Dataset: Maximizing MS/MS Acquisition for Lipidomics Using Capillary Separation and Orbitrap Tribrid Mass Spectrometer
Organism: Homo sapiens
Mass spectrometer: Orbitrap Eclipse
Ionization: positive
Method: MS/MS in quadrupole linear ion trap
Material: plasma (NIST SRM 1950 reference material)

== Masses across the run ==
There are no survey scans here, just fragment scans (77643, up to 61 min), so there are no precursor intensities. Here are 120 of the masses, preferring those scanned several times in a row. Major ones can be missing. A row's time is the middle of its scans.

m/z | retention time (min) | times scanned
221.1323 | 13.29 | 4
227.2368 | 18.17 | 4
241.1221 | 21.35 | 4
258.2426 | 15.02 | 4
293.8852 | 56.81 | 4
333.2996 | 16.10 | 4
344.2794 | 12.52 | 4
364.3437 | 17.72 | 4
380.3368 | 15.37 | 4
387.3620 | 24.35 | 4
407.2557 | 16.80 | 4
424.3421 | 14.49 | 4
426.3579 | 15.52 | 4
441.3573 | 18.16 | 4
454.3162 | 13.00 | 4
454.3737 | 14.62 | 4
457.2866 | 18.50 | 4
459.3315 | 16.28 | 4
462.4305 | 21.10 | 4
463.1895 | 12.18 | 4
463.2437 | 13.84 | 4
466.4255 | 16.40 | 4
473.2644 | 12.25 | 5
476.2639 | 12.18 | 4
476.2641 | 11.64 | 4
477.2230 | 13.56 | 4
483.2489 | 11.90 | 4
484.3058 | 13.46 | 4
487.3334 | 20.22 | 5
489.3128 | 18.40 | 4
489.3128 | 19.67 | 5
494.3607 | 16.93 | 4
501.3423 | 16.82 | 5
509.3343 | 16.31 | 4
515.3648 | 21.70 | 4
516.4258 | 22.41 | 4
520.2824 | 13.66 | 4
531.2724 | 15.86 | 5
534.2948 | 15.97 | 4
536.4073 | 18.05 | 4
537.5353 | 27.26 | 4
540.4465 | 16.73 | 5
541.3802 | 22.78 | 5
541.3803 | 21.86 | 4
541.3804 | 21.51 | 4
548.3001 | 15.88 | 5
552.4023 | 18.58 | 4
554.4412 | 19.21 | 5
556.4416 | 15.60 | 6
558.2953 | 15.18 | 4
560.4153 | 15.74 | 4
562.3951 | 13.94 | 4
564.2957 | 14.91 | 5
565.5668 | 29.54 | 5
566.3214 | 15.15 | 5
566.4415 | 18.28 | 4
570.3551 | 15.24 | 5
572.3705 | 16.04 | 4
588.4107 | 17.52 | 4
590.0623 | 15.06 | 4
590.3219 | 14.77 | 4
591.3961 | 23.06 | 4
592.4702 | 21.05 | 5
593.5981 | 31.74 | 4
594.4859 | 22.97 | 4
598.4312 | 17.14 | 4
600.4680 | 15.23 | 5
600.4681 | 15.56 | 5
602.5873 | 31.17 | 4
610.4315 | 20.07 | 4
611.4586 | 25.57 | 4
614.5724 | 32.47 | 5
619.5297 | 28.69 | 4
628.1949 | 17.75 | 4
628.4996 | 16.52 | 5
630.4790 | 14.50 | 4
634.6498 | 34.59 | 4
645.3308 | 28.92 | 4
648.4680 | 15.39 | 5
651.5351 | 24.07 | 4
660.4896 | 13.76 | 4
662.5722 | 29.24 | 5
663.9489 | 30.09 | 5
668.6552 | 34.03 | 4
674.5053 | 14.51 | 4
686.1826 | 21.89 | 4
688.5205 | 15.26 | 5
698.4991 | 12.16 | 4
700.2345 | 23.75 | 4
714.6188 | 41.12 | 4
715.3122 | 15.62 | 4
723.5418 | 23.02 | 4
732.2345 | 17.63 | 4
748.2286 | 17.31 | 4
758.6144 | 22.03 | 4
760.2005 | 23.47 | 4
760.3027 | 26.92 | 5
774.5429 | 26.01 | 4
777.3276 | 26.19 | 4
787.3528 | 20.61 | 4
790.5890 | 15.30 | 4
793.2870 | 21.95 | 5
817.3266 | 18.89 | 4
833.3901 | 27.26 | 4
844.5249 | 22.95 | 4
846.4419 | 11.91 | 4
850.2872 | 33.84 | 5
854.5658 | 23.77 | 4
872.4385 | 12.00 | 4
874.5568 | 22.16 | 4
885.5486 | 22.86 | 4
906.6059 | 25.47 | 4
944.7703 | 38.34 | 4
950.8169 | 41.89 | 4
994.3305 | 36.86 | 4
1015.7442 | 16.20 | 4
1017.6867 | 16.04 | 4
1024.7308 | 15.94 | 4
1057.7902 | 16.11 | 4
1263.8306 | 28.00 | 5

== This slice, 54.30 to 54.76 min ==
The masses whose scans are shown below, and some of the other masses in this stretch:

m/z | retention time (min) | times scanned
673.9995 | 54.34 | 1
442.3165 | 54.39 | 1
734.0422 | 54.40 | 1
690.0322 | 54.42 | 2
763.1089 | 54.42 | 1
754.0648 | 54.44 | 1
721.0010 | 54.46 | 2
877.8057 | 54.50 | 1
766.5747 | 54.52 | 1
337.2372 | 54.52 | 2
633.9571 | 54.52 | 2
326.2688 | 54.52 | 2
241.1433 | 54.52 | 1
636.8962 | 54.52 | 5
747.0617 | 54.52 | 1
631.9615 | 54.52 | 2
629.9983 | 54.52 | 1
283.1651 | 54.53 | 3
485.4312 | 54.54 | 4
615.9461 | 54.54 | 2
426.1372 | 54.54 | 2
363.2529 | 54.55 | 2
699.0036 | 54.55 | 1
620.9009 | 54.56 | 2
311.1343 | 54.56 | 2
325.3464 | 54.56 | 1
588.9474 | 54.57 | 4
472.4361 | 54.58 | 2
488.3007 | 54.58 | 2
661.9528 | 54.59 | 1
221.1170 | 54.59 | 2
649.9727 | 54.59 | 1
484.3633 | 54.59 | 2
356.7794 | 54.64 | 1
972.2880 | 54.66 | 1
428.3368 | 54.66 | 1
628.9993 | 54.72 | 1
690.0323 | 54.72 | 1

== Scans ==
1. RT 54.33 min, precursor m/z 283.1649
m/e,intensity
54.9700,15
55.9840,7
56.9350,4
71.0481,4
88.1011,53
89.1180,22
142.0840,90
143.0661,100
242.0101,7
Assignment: Tentative composition C14H23N2O4+. This scan alone may not settle the call. Much of the strong signal is not assigned to this ion.

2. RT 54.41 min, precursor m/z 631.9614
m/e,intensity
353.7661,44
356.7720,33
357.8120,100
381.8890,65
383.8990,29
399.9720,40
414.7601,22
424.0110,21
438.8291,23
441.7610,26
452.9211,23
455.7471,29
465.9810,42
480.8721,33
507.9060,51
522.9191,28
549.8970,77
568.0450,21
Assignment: Likely inorganic or metal-containing ion.

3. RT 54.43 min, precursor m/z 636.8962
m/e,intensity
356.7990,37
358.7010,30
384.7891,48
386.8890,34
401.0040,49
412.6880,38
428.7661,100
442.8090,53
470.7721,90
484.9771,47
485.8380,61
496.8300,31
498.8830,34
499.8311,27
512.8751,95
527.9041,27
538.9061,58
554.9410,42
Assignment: Likely inorganic or metal-containing ion.

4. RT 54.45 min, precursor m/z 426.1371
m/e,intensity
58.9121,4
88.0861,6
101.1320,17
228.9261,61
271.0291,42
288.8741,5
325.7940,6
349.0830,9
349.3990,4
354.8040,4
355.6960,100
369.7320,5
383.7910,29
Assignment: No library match. Formula: undetermined.

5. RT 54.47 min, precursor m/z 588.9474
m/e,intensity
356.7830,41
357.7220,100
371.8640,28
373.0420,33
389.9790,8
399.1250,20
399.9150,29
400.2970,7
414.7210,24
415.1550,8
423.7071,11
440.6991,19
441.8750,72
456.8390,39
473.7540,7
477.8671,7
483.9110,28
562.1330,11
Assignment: Likely inorganic or metal-containing ion.

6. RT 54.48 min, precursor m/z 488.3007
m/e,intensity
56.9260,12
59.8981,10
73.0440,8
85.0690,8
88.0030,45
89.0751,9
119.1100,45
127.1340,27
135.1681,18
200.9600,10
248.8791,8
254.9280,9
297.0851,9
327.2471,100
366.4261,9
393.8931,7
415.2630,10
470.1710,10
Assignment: Tentative composition C28H42NO6+. Much of the strong signal is not assigned to this ion.

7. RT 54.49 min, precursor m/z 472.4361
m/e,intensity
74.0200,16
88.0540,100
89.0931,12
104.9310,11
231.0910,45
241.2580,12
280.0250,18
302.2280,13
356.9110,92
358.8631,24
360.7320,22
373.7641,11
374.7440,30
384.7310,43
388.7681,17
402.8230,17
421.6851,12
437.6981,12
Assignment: Tentative composition C28H58NO4+. This scan alone may not settle the call. Much of the strong signal is not assigned to this ion.

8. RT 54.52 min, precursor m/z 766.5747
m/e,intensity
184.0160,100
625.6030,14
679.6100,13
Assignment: Probably PC 36:3, C44H82NO8P, as [M+H-H2O]+.
Peaks: 184.0160: C7H7NO3P+

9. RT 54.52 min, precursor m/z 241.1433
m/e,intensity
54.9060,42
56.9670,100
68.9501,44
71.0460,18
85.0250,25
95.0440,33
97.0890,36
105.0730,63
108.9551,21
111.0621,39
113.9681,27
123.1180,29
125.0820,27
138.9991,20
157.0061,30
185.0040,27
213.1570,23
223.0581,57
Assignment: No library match. Formula: undetermined.

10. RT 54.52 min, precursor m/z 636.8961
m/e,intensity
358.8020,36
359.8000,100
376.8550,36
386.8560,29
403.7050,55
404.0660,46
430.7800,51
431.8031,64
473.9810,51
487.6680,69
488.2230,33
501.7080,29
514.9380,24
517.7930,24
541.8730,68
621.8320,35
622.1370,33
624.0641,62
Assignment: Likely inorganic or metal-containing ion.

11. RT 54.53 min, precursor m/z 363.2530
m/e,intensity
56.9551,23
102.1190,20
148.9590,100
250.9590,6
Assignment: Tentative composition C22H35O4+. Much of the strong signal is not assigned to this ion.

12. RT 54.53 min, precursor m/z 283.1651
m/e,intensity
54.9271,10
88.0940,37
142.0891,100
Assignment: Tentative composition C14H23N2O4+. This scan alone may not settle the call. Much of the strong signal is not assigned to this ion.

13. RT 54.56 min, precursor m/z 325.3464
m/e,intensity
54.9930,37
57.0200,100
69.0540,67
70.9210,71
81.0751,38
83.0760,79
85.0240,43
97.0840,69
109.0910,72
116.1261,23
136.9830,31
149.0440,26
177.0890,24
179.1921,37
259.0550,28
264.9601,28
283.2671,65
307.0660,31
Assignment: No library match. Formula: undetermined.

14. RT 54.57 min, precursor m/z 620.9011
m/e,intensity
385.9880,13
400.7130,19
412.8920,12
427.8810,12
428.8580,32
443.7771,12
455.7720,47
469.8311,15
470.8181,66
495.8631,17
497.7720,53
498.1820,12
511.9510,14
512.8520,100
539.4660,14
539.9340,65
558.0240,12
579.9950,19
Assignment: Likely inorganic or metal-containing ion.

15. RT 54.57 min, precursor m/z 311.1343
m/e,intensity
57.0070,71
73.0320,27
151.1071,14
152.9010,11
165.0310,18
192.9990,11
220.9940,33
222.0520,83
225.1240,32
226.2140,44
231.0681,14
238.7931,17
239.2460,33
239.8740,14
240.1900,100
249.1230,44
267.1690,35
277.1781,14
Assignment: Likely siloxane background ion. This scan alone may not settle the call.

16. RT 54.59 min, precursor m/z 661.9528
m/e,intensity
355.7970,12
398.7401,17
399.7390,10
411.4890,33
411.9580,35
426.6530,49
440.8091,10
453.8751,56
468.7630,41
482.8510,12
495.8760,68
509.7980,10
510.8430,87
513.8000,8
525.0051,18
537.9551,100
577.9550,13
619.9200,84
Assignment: Likely inorganic or metal-containing ion.

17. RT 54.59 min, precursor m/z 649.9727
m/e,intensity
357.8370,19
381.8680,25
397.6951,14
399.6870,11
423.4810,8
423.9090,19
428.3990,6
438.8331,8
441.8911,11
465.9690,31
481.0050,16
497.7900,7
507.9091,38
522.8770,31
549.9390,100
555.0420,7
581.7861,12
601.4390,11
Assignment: Likely inorganic or metal-containing ion.

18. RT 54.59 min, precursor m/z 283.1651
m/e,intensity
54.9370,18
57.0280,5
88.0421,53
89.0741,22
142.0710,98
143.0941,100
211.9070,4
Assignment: Tentative composition C14H23N2O4+. This scan alone may not settle the call. Much of the strong signal is not assigned to this ion.

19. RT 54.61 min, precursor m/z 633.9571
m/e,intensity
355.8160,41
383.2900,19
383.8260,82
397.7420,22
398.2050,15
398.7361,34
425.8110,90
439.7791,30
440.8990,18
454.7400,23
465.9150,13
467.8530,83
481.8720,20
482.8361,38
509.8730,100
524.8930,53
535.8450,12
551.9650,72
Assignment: Likely inorganic or metal-containing ion.

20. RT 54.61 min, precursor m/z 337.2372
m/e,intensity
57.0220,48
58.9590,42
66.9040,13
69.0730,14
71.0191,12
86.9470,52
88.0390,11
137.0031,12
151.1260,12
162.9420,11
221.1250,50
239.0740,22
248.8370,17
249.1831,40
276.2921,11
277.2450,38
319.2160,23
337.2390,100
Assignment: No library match. Formula: undetermined.

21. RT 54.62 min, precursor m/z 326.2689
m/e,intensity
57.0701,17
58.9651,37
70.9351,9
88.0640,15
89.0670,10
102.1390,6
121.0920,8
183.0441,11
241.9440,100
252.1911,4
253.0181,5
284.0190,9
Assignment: Tentative composition C19H36NO3+. Much of the strong signal is not assigned to this ion.

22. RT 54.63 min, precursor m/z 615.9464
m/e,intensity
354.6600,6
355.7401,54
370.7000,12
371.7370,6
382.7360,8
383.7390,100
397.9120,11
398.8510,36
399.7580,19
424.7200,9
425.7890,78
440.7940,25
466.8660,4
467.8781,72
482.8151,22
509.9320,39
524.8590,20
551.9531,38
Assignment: Likely inorganic or metal-containing ion.

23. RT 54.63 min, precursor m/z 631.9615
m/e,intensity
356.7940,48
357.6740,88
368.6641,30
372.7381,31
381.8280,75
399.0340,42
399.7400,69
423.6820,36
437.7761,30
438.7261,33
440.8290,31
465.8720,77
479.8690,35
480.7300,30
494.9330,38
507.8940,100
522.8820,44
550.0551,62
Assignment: Likely inorganic or metal-containing ion.

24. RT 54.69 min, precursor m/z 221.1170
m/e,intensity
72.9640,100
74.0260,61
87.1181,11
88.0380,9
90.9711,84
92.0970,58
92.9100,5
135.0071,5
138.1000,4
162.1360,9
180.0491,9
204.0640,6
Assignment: Tentative composition C13H17O3+. Another ion of the same compound would help confirm this. Much of the strong signal is not assigned to this ion.

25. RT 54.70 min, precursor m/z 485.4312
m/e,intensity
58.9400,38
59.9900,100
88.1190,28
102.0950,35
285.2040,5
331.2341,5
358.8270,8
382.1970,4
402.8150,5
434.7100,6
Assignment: Tentative composition C28H57N2O4+. Another ion of the same compound would help confirm this. Much of the strong signal is not assigned to this ion.

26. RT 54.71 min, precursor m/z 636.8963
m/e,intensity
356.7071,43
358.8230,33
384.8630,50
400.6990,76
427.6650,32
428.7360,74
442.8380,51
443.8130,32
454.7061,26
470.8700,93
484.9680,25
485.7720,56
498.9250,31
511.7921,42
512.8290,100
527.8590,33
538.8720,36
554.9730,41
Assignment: Likely inorganic or metal-containing ion.

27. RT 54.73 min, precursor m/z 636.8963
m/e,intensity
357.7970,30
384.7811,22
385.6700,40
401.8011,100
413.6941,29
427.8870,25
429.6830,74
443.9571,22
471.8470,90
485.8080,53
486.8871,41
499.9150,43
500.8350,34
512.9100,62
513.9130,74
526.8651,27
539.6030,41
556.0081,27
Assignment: Likely inorganic or metal-containing ion.

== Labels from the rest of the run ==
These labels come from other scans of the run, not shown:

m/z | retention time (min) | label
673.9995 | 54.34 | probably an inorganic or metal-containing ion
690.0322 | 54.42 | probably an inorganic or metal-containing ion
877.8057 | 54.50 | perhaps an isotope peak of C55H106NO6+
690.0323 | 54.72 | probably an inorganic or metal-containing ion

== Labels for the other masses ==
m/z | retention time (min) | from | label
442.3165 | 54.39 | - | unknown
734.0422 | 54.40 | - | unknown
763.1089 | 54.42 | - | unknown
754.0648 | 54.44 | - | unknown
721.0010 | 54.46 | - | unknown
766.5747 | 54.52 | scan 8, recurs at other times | likely PC 36:3, C44H82NO8P [M+H-H2O]+ (perhaps background, or a peak's tail)
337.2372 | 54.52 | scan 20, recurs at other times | unknown (perhaps background, or a peak's tail)
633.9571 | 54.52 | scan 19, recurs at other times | probably an inorganic or metal-containing ion (perhaps background, or a peak's tail)
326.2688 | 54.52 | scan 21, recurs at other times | tentatively C19H36NO3+ (the spectrum may be mixed) (perhaps background, or a peak's tail)
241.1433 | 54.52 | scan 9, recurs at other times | unknown (perhaps background, or a peak's tail)
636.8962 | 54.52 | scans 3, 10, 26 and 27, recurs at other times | probably an inorganic or metal-containing ion (perhaps background, or a peak's tail)
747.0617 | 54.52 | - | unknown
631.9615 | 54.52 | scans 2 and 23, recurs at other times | probably an inorganic or metal-containing ion (perhaps background, or a peak's tail)
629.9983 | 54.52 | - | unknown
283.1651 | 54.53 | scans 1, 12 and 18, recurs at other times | tentatively C14H23N2O4+ (the spectrum may be mixed) (perhaps background, or a peak's tail)
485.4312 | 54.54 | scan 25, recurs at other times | tentatively C28H57N2O4+ (the spectrum may be mixed) (perhaps background, or a peak's tail)
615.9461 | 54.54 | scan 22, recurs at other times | probably an inorganic or metal-containing ion (perhaps background, or a peak's tail)
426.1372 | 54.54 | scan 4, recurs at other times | unknown (perhaps background, or a peak's tail)
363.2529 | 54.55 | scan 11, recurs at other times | tentatively C22H35O4+ (the spectrum may be mixed) (perhaps background, or a peak's tail)
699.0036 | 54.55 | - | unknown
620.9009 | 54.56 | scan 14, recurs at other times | probably an inorganic or metal-containing ion (perhaps background, or a peak's tail)
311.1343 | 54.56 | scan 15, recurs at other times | probably a siloxane background ion (perhaps background, or a peak's tail)
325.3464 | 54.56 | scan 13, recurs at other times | unknown (perhaps background, or a peak's tail)
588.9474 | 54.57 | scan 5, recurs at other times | probably an inorganic or metal-containing ion (perhaps background, or a peak's tail)
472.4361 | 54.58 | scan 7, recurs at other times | tentatively C28H58NO4+ (the spectrum may be mixed) (perhaps background, or a peak's tail)
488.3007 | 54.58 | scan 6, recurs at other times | tentatively C28H42NO6+ (the spectrum may be mixed) (perhaps background, or a peak's tail)
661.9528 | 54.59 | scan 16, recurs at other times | probably an inorganic or metal-containing ion (perhaps background, or a peak's tail)
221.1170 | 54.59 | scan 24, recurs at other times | tentatively C13H17O3+ (the spectrum may be mixed) (perhaps background, or a peak's tail)
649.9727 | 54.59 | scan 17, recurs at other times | probably an inorganic or metal-containing ion (perhaps background, or a peak's tail)
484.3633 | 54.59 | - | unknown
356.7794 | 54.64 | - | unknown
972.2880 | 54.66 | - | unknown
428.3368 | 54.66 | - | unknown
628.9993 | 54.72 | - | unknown